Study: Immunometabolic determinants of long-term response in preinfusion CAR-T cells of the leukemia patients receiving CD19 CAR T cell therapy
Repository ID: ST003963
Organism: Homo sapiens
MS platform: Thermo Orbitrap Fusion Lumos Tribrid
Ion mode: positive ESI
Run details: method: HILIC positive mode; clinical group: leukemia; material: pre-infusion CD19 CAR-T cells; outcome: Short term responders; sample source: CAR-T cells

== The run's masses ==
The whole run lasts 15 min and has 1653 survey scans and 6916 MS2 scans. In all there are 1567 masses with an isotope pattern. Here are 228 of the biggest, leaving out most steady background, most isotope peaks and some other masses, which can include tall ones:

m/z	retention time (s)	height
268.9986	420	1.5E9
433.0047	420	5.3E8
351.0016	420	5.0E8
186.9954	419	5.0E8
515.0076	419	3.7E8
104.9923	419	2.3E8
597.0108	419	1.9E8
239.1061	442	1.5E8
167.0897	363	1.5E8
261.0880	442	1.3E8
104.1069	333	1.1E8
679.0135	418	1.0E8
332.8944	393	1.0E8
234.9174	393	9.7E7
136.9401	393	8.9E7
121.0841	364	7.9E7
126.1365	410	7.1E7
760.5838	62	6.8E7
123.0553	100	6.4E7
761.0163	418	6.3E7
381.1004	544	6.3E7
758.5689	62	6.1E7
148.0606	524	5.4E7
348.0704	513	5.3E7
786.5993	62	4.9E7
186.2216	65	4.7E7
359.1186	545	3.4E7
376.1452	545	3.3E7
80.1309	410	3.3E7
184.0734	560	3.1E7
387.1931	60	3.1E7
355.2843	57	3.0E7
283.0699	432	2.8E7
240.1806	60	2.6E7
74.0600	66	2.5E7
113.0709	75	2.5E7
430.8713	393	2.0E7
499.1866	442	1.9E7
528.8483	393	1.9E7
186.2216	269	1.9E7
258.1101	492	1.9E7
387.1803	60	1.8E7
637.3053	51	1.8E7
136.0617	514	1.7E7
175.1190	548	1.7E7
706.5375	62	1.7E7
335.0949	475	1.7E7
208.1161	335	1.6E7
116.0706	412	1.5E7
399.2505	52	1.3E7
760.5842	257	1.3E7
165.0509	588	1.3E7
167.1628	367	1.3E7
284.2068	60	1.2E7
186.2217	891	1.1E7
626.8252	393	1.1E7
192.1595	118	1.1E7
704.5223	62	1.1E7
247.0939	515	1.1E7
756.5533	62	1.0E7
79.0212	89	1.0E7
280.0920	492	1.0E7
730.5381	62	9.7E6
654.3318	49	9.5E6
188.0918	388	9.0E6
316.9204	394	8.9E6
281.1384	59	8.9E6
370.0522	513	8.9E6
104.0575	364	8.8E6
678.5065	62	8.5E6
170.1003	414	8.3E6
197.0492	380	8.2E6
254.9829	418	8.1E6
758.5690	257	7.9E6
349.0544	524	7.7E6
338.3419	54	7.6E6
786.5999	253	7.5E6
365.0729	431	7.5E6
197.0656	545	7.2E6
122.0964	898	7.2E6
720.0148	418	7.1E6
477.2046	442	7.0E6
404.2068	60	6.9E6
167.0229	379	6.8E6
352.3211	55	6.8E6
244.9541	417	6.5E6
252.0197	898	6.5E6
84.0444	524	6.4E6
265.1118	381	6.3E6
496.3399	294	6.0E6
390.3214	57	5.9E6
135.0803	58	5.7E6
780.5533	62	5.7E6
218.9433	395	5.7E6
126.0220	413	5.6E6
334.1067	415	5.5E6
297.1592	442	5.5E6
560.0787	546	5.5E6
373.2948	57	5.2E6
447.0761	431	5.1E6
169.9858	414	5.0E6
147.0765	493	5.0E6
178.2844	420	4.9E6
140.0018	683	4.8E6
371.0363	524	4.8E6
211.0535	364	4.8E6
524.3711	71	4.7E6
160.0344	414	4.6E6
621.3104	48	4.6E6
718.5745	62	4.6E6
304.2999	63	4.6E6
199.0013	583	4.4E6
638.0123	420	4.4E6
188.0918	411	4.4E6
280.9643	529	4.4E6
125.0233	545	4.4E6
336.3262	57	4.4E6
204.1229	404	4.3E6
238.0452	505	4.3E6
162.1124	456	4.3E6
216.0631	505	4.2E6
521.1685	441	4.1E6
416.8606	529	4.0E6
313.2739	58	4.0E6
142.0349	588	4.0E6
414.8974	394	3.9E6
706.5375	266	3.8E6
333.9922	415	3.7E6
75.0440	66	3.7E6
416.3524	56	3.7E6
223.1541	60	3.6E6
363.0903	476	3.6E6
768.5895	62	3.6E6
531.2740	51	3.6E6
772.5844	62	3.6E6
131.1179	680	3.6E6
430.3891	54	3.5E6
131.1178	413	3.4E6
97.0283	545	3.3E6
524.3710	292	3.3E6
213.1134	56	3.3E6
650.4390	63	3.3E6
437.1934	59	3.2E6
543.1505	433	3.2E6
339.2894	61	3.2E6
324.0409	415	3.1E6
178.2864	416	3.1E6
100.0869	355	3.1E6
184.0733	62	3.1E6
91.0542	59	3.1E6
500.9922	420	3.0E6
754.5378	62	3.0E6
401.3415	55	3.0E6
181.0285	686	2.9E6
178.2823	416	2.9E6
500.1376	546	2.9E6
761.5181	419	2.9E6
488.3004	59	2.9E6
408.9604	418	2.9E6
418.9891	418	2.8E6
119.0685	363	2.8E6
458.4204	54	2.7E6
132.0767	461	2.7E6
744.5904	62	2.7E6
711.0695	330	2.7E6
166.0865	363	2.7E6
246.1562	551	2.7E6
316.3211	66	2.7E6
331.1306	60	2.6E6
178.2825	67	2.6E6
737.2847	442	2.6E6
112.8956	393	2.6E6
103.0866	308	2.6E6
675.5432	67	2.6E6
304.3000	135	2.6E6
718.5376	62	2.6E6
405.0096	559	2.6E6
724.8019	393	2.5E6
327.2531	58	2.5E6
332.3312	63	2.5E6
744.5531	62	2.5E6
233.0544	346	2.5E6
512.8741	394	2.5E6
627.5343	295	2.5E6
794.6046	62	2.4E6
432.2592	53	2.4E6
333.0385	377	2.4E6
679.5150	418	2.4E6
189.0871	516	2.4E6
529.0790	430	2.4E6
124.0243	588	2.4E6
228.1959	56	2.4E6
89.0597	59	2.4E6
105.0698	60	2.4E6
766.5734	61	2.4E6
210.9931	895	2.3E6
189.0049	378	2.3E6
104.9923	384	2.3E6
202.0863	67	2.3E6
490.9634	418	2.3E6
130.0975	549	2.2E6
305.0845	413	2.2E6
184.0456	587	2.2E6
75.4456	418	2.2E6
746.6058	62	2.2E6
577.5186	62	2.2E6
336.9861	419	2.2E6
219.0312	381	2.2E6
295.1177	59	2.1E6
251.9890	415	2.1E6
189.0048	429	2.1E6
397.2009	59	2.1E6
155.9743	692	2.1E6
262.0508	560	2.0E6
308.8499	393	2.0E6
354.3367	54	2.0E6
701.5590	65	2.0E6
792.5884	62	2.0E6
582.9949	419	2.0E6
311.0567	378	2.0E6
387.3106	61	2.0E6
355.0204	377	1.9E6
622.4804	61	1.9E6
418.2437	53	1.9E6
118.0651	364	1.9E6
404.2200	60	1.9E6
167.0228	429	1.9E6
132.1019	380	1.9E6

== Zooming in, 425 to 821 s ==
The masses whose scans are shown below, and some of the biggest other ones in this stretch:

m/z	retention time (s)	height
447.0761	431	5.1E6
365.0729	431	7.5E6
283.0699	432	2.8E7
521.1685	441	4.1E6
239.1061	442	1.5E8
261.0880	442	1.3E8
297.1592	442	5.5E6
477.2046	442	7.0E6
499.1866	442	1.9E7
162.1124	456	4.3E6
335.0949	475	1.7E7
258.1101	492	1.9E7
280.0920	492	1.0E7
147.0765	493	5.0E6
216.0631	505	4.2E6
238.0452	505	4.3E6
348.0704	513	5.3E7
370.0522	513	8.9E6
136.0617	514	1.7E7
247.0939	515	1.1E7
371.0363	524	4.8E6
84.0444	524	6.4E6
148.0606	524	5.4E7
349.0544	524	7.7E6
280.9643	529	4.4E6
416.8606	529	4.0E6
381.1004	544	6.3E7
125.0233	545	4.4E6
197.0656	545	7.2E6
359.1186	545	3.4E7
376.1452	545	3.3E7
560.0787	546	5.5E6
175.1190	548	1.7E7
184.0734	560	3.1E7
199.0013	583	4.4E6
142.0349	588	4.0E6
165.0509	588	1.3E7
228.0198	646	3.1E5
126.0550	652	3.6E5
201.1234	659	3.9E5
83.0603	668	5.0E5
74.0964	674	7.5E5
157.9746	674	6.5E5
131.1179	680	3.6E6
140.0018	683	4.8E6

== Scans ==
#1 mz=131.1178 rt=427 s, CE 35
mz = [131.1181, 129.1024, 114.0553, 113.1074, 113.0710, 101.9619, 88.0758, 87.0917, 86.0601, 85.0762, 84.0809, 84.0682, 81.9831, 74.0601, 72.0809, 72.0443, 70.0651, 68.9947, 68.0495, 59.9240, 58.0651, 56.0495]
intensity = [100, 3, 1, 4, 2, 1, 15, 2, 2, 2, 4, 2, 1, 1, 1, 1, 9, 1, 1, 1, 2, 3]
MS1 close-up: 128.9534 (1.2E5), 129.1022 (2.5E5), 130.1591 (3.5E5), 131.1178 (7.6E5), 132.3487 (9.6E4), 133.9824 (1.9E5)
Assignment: Formula C6H14N2O, ion [M+H]+. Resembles 1-Piperazineethanol (OCCN1CCNCC1) but not peak for peak; possibly an isomer.
Assigned peaks:
m/z 56.0495 C3H6N+ (loss of C3H9NO)
m/z 58.0651 C3H8N+ (loss of C3H7NO)
m/z 70.0651 C4H8N+ (loss of C2H7NO)
m/z 84.0809 C5H10N+ (loss of CH5NO)
m/z 88.0758 C4H10NO+ (loss of C2H5N)
m/z 113.1074 C6H13N2+ (loss of H2O)
m/z 131.1181 C6H15N2O+ (precursor)

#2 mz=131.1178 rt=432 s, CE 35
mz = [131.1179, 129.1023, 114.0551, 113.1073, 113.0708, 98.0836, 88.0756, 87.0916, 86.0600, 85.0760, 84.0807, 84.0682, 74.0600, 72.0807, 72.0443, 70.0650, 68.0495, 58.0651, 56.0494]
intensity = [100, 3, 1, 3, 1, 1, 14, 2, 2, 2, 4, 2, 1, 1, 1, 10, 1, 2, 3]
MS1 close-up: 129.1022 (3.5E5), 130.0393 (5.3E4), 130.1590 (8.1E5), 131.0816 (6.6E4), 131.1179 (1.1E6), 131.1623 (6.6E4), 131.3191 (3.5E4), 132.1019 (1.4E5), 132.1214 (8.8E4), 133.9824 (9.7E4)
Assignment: C6H14N2O, [M+H]+: 1-Piperazineethanol or an isomer (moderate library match). OCCN1CCNCC1.
Assigned peaks:
m/z 56.0494 C3H6N+ (loss of C3H9NO)
m/z 58.0651 C3H8N+ (loss of C3H7NO)
m/z 70.0650 C4H8N+ (loss of C2H7NO)
m/z 84.0807 C5H10N+ (loss of CH5NO)
m/z 88.0756 C4H10NO+ (loss of C2H5N)
m/z 113.1073 C6H13N2+ (loss of H2O)
m/z 131.1179 C6H15N2O+ (precursor)

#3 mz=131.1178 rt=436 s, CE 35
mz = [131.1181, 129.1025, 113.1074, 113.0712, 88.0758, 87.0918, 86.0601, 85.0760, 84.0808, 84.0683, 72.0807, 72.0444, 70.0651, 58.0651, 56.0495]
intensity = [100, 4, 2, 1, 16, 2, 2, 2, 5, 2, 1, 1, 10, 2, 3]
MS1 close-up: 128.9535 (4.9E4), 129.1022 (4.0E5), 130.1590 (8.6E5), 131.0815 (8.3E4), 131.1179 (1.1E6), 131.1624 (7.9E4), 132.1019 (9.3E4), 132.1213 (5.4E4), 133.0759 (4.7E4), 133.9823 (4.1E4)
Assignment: Formula C6H14N2O, ion [M+H]+. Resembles 1-Piperazineethanol (OCCN1CCNCC1) but not peak for peak; possibly an isomer.
Assigned peaks:
m/z 56.0495 C3H6N+ (loss of C3H9NO)
m/z 58.0651 C3H8N+ (loss of C3H7NO)
m/z 70.0651 C4H8N+ (loss of C2H7NO)
m/z 84.0808 C5H10N+ (loss of CH5NO)
m/z 88.0758 C4H10NO+ (loss of C2H5N)
m/z 113.1074 C6H13N2+ (loss of H2O)
m/z 131.1181 C6H15N2O+ (precursor)

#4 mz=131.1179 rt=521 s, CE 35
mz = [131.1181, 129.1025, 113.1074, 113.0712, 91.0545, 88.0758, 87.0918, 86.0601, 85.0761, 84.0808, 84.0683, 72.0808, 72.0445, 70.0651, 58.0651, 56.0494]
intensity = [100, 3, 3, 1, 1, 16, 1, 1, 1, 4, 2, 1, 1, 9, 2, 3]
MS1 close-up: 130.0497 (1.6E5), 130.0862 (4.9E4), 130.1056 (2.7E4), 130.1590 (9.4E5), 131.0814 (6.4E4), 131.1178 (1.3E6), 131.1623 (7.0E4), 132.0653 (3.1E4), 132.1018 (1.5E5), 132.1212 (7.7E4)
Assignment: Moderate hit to 1-Piperazineethanol, OCCN1CCNCC1; C6H14N2O as [M+H]+. The formula is firmer than the structure.
Assigned peaks:
m/z 56.0494 C3H6N+ (loss of C3H9NO)
m/z 58.0651 C3H8N+ (loss of C3H7NO)
m/z 70.0651 C4H8N+ (loss of C2H7NO)
m/z 84.0808 C5H10N+ (loss of CH5NO)
m/z 88.0758 C4H10NO+ (loss of C2H5N)
m/z 113.1074 C6H13N2+ (loss of H2O)
m/z 131.1181 C6H15N2O+ (precursor)

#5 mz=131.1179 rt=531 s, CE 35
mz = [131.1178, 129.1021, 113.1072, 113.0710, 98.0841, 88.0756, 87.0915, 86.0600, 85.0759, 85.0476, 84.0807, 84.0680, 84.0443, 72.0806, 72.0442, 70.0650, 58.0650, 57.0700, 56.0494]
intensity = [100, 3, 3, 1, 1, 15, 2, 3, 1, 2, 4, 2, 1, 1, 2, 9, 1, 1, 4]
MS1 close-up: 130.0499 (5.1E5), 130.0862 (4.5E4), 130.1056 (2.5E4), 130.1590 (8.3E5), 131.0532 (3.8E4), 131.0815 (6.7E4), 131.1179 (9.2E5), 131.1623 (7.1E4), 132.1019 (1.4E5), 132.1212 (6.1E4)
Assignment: Level 3: C6H14N2O | [M+H]+ | 1-Piperazineethanol or isomer | OCCN1CCNCC1.
Assigned peaks:
m/z 56.0494 C3H6N+ (loss of C3H9NO)
m/z 58.0650 C3H8N+ (loss of C3H7NO)
m/z 70.0650 C4H8N+ (loss of C2H7NO)
m/z 84.0807 C5H10N+ (loss of CH5NO)
m/z 88.0756 C4H10NO+ (loss of C2H5N)
m/z 113.1072 C6H13N2+ (loss of H2O)
m/z 131.1178 C6H15N2O+ (precursor)

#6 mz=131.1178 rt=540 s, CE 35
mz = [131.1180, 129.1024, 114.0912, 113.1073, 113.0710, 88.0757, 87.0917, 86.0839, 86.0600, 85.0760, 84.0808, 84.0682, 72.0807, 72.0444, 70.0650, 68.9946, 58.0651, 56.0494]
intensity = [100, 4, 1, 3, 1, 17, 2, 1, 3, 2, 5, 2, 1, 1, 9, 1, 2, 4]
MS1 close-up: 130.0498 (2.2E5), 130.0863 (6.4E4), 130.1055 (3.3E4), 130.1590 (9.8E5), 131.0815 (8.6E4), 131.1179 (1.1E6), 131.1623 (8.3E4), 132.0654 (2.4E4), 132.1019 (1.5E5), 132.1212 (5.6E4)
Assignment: Level 3: C6H14N2O | [M+H]+ | 1-Piperazineethanol or isomer | OCCN1CCNCC1.
Assigned peaks:
m/z 56.0494 C3H6N+ (loss of C3H9NO)
m/z 58.0651 C3H8N+ (loss of C3H7NO)
m/z 70.0650 C4H8N+ (loss of C2H7NO)
m/z 84.0808 C5H10N+ (loss of CH5NO)
m/z 88.0757 C4H10NO+ (loss of C2H5N)
m/z 113.1073 C6H13N2+ (loss of H2O)
m/z 131.1180 C6H15N2O+ (precursor)

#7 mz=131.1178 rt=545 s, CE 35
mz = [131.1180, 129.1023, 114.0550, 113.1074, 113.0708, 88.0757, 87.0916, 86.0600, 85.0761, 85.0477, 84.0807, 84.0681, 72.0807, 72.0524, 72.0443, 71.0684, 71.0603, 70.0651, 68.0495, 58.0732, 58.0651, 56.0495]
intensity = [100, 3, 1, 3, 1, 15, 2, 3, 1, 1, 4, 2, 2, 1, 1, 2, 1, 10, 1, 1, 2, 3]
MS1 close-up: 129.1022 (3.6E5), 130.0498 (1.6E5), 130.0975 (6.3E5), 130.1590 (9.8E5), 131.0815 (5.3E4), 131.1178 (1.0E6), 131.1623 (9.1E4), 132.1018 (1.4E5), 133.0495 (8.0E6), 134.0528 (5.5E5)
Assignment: Formula C6H14N2O, ion [M+H]+. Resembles 1-Piperazineethanol (OCCN1CCNCC1) but not peak for peak; possibly an isomer.
Assigned peaks:
m/z 56.0495 C3H6N+ (loss of C3H9NO)
m/z 58.0651 C3H8N+ (loss of C3H7NO)
m/z 70.0651 C4H8N+ (loss of C2H7NO)
m/z 84.0807 C5H10N+ (loss of CH5NO)
m/z 88.0757 C4H10NO+ (loss of C2H5N)
m/z 113.1074 C6H13N2+ (loss of H2O)
m/z 131.1180 C6H15N2O+ (precursor)

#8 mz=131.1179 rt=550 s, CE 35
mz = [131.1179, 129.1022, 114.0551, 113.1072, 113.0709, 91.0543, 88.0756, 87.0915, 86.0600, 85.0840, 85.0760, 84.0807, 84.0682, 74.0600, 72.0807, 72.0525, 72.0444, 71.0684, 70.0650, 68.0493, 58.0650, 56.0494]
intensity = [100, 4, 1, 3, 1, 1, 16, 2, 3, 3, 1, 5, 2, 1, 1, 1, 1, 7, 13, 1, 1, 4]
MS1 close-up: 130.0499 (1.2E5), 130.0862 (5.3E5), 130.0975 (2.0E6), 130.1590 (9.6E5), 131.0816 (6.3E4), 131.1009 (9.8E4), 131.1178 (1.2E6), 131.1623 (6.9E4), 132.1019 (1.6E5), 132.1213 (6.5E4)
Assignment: Ion formula C6H15N2O+; adduct and structure open. Likely class: Diazinanes. May be an in-source fragment.
Assigned peaks:
m/z 56.0494 C3H6N+ (loss of C3H9NO)
m/z 58.0650 C3H8N+ (loss of C3H7NO)
m/z 68.0493 C4H6N+
m/z 70.0650 C4H8N+ (loss of C2H7NO)
m/z 72.0444 C3H6NO+ (loss of C3H9N)
m/z 72.0807 C4H10N+ (loss of C2H5NO)
m/z 74.0600 C3H8NO+ (loss of C3H7N)
m/z 84.0807 C5H10N+ (loss of CH5NO)
m/z 85.0760 C4H9N2+ (loss of C2H6O)
m/z 86.0600 C4H8NO+ (loss of C2H7N)
m/z 87.0915 C4H11N2+ (loss of C2H4O)
m/z 88.0756 C4H10NO+ (loss of C2H5N)
m/z 113.1072 C6H13N2+ (loss of H2O)
m/z 131.1179 C6H15N2O+ (precursor)

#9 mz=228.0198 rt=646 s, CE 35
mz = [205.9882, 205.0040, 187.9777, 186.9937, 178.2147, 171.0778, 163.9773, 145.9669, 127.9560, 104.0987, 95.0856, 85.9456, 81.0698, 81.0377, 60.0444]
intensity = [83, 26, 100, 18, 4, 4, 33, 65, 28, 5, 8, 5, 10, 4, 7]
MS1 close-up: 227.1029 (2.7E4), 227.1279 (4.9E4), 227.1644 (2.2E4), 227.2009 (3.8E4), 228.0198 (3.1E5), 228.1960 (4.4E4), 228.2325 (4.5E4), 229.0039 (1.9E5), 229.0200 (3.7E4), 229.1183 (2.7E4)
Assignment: Likely inorganic or metal-containing ion.

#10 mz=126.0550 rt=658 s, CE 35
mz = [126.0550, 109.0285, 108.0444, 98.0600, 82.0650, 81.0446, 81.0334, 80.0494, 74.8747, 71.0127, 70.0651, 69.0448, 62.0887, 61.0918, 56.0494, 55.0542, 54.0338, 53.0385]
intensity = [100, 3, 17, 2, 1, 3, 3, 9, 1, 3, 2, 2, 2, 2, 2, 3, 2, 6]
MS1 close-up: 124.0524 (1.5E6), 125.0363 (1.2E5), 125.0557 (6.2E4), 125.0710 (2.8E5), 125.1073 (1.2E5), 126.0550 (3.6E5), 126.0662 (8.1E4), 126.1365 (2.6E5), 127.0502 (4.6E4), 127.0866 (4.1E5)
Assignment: Likely formula C6H7NO2 ([M+H]+, ion C6H8NO2+). The spectrum may be mixed.
Chance of each structure for C6H7NO2 [M+H]+:
0.13 4-Aminocatechol, Nc1ccc(O)c(O)c1
0.03 3-aminobenzene-1,2-diol, Nc1cccc(O)c1O
0.03 4-aminobenzene-1,3-diol, Nc1ccc(O)cc1O
0.81 none of these
Assigned peaks:
m/z 53.0385 C4H5+ (loss of C2H3NO2)
m/z 54.0338 C3H4N+ (loss of C3H4O2)
m/z 55.0542 C4H7+ (loss of C2HNO2)
m/z 56.0494 C3H6N+ (loss of C3H2O2)
m/z 70.0651 C4H8N+ (loss of C2O2)
m/z 71.0127 C3H3O2+ (loss of C3H5N)
m/z 80.0494 C5H6N+ (loss of CH2O2)
m/z 81.0334 C5H5O+ (loss of CH3NO)
m/z 82.0650 C5H8N+ (loss of CO2)
m/z 98.0600 C5H8NO+ (loss of CO)
m/z 108.0444 C6H6NO+ (loss of H2O)
m/z 109.0285 C6H5O2+ (loss of NH3)
m/z 126.0550 C6H8NO2+ (precursor)

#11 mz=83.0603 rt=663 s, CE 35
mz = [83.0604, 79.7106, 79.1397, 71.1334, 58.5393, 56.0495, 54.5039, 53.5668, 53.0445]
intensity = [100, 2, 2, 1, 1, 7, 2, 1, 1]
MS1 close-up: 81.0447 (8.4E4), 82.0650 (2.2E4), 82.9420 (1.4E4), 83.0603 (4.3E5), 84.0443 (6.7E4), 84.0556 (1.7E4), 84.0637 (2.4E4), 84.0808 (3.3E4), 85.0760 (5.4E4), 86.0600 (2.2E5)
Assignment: Ion formula C4H7N2+; adduct and structure open. This scan alone may not settle the call.

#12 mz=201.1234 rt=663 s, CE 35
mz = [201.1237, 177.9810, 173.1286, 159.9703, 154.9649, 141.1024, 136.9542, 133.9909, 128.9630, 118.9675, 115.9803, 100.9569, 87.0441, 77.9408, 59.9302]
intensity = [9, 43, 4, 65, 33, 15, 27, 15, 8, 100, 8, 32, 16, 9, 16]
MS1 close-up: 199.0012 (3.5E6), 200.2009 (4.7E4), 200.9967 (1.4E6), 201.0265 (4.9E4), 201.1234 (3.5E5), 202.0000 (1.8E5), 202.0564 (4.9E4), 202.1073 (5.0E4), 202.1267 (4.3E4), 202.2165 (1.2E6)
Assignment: Tentative composition C9H17N2O3+. Some main peaks are unassigned, so the spectrum may be mixed. The spectrum may be mixed.

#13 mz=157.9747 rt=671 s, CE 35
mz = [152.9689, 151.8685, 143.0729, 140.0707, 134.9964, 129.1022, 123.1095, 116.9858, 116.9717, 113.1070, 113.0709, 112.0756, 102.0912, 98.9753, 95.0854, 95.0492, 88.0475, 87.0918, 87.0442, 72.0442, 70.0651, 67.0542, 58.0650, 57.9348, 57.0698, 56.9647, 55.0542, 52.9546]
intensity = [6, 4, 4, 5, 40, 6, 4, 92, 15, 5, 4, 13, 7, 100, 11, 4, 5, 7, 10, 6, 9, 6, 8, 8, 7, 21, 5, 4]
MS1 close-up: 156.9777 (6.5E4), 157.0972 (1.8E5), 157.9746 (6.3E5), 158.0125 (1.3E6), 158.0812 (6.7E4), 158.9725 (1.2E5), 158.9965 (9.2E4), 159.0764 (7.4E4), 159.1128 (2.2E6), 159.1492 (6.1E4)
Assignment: Likely inorganic or metal-containing ion. This scan alone may not settle the call. The spectrum may be mixed.

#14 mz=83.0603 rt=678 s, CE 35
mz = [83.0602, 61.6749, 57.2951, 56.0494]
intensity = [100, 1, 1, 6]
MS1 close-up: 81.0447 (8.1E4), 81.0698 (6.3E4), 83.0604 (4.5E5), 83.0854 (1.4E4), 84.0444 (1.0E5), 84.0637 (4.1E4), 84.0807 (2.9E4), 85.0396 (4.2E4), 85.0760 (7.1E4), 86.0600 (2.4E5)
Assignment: Likely formula C4H6N2 ([M+H]+, ion C4H7N2+). This scan alone may not settle the call.
Chance of each structure for C4H6N2 [M+H]+:
0.29 Fomepizole, Cc1cn[nH]c1
0.05 2-Methylimidazole, Cc1ncc[nH]1
0.04 4-methylimidazole, Cc1cnc[nH]1
0.62 none of these
Assigned peaks:
m/z 56.0494 C3H6N+ (loss of HCN)
m/z 83.0602 C4H7N2+ (precursor)

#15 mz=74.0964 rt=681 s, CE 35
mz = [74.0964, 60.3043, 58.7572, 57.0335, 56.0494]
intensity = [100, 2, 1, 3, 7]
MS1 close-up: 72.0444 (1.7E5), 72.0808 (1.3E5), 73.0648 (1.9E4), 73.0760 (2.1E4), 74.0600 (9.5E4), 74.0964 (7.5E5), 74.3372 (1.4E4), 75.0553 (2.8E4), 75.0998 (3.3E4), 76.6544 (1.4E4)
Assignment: Ion formula C4H12N+; adduct and structure open. May be an in-source fragment.

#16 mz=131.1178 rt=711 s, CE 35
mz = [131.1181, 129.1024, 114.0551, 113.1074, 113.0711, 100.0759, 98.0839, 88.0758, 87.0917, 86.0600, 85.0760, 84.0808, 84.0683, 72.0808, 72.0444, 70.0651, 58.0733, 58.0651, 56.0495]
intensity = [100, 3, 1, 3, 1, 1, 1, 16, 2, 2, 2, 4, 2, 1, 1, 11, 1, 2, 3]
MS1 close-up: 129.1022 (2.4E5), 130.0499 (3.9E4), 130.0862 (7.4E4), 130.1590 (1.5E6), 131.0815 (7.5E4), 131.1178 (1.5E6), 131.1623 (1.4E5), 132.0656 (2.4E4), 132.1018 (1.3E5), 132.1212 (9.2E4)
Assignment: Tentative: 1-Piperazineethanol (C6H14N2O, [M+H]+), C1CNCCN1CCO, or a close isomer.
Assigned peaks:
m/z 56.0495 C3H6N+ (loss of C3H9NO)
m/z 58.0651 C3H8N+ (loss of C3H7NO)
m/z 70.0651 C4H8N+ (loss of C2H7NO)
m/z 84.0808 C5H10N+ (loss of CH5NO)
m/z 88.0758 C4H10NO+ (loss of C2H5N)
m/z 113.1074 C6H13N2+ (loss of H2O)
m/z 131.1181 C6H15N2O+ (precursor)

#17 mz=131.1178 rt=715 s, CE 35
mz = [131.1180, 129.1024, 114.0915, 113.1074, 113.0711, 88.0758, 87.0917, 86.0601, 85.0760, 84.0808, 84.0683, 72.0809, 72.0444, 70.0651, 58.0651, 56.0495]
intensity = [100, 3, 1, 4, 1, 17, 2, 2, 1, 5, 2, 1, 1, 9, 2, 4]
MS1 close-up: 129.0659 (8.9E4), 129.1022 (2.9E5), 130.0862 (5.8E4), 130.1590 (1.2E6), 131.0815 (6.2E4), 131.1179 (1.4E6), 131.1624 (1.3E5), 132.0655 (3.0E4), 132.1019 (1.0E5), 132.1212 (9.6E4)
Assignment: [M+H]+ of C6H14N2O. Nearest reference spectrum 1-Piperazineethanol, C(O)CN1CCNCC1; the fit is partial, so an isomer is as likely.
Assigned peaks:
m/z 56.0495 C3H6N+ (loss of C3H9NO)
m/z 58.0651 C3H8N+ (loss of C3H7NO)
m/z 70.0651 C4H8N+ (loss of C2H7NO)
m/z 84.0808 C5H10N+ (loss of CH5NO)
m/z 88.0758 C4H10NO+ (loss of C2H5N)
m/z 113.1074 C6H13N2+ (loss of H2O)
m/z 131.1180 C6H15N2O+ (precursor)

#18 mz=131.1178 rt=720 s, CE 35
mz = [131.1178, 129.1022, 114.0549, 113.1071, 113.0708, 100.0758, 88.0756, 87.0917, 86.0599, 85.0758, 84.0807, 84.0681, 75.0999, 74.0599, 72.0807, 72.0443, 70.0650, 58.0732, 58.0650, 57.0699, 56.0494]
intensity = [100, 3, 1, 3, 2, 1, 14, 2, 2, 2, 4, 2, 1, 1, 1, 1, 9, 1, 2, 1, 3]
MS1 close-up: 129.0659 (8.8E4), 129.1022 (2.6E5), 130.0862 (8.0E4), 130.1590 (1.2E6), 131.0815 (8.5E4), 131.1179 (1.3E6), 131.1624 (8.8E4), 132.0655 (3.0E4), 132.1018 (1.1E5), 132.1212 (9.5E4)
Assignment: Formula C6H14N2O, ion [M+H]+. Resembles 1-Piperazineethanol (OCCN1CCNCC1) but not peak for peak; possibly an isomer.
Assigned peaks:
m/z 56.0494 C3H6N+ (loss of C3H9NO)
m/z 58.0650 C3H8N+ (loss of C3H7NO)
m/z 70.0650 C4H8N+ (loss of C2H7NO)
m/z 84.0807 C5H10N+ (loss of CH5NO)
m/z 88.0756 C4H10NO+ (loss of C2H5N)
m/z 113.1071 C6H13N2+ (loss of H2O)
m/z 131.1178 C6H15N2O+ (precursor)

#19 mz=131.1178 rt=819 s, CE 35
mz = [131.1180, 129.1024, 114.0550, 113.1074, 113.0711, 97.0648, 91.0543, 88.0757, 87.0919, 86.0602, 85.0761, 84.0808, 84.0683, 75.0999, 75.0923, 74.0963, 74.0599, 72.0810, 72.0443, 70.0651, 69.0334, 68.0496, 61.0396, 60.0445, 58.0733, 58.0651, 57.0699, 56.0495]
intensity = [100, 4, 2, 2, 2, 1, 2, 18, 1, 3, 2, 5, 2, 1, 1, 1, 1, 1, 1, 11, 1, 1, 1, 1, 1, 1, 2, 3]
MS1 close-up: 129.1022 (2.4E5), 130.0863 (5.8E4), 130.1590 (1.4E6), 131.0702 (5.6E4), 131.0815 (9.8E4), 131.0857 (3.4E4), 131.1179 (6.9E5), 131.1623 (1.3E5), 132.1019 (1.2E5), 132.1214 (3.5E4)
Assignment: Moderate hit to 1-Piperazineethanol, OCCN1CCNCC1; C6H14N2O as [M+H]+. The formula is firmer than the structure.
Assigned peaks:
m/z 56.0495 C3H6N+ (loss of C3H9NO)
m/z 58.0651 C3H8N+ (loss of C3H7NO)
m/z 70.0651 C4H8N+ (loss of C2H7NO)
m/z 84.0808 C5H10N+ (loss of CH5NO)
m/z 88.0757 C4H10NO+ (loss of C2H5N)
m/z 113.1074 C6H13N2+ (loss of H2O)
m/z 131.1180 C6H15N2O+ (precursor)

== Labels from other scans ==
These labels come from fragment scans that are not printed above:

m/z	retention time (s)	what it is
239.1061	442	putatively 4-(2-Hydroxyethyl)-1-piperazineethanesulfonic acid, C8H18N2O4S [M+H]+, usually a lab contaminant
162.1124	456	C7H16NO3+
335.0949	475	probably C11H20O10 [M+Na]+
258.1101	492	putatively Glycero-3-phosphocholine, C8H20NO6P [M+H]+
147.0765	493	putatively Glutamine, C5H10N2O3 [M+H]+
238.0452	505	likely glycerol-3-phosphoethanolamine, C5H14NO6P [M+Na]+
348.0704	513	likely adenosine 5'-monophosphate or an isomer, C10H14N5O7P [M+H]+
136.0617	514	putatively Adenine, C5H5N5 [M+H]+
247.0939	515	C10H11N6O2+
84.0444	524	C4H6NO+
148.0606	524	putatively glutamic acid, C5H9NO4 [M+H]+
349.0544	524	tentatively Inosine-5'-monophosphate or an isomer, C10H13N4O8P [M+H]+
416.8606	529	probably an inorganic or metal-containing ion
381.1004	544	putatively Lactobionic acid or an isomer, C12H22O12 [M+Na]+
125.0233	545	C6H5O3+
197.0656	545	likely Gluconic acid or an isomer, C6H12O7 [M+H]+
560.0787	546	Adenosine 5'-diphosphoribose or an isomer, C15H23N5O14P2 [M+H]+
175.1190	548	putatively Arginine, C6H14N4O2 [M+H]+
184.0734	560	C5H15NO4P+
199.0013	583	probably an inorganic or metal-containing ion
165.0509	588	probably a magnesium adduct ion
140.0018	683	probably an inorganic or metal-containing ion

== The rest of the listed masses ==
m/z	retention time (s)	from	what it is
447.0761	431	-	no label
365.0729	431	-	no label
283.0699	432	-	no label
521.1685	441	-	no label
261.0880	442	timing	probably [M+Na]+ of the molecule that gives 239.1061 (C8H18N2O4S), usually a lab contaminant
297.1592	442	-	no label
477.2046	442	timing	probably [2M+H]+ of the molecule that gives 239.1061 (C8H18N2O4S), usually a lab contaminant
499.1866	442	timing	probably [2M+Na]+ of the molecule that gives 239.1061 (C8H18N2O4S), usually a lab contaminant
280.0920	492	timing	probably [M+Na]+ of the molecule that gives 258.1101 (putatively Glycero-3-phosphocholine)
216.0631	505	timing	probably [M+H]+ of the molecule that gives 238.0452 (likely glycerol-3-phosphoethanolamine)
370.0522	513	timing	probably [M+Na]+ of the molecule that gives 348.0704 (likely adenosine 5'-monophosphate or an isomer)
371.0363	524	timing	probably [M+Na]+ of the molecule that gives 349.0544 (tentatively Inosine-5'-monophosphate or an isomer)
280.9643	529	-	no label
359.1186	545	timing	probably [M+H]+ of the molecule that gives 381.1004 (putatively Lactobionic acid or an isomer)
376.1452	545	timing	probably [M+NH4]+ of the molecule that gives 381.1004 (putatively Lactobionic acid or an isomer)
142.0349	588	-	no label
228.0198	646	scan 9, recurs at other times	probably an inorganic or metal-containing ion (perhaps background, or a peak's tail)
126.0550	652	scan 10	probably C6H7NO2 [M+H]+ (the spectrum may be mixed)
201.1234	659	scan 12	tentatively C9H17N2O3+ (the spectrum may be mixed)
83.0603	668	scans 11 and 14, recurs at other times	probably C4H6N2 [M+H]+ (perhaps background, or a peak's tail)
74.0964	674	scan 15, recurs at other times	probably C4H12N+ (perhaps background, or a peak's tail)
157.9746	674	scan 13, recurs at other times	probably an inorganic or metal-containing ion (perhaps background, or a peak's tail)
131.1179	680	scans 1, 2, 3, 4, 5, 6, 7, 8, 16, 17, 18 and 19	tentatively 1-Piperazineethanol or an isomer, C6H14N2O [M+H]+, usually a lab contaminant

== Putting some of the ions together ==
- At 442 s, 4 masses probably come from one molecule, putatively 4-(2-Hydroxyethyl)-1-piperazineethanesulfonic acid (C8H18N2O4S), usually a lab contaminant: 239.1061 [M+H]+, 261.0880 [M+Na]+, 477.2046 [2M+H]+ and 499.1866 [2M+Na]+.
- At 492 s, 2 masses probably come from one molecule, putatively Glycero-3-phosphocholine (C8H20NO6P): 258.1101 [M+H]+ and 280.0920 [M+Na]+.
- At 505 s, 2 masses probably come from one molecule, likely glycerol-3-phosphoethanolamine (C5H14NO6P): 238.0452 [M+Na]+ and 216.0631 [M+H]+.
- At 513 s, 2 masses probably come from one molecule, likely adenosine 5'-monophosphate or an isomer (C10H14N5O7P): 348.0704 [M+H]+ and 370.0522 [M+Na]+.
- At 524 s, 2 masses probably come from one molecule, tentatively Inosine-5'-monophosphate or an isomer (C10H13N4O8P): 349.0544 [M+H]+ and 371.0363 [M+Na]+.
- At 544 s, 3 masses probably come from one molecule, putatively Lactobionic acid or an isomer (C12H22O12): 381.1004 [M+Na]+, 359.1186 [M+H]+ and 376.1452 [M+NH4]+.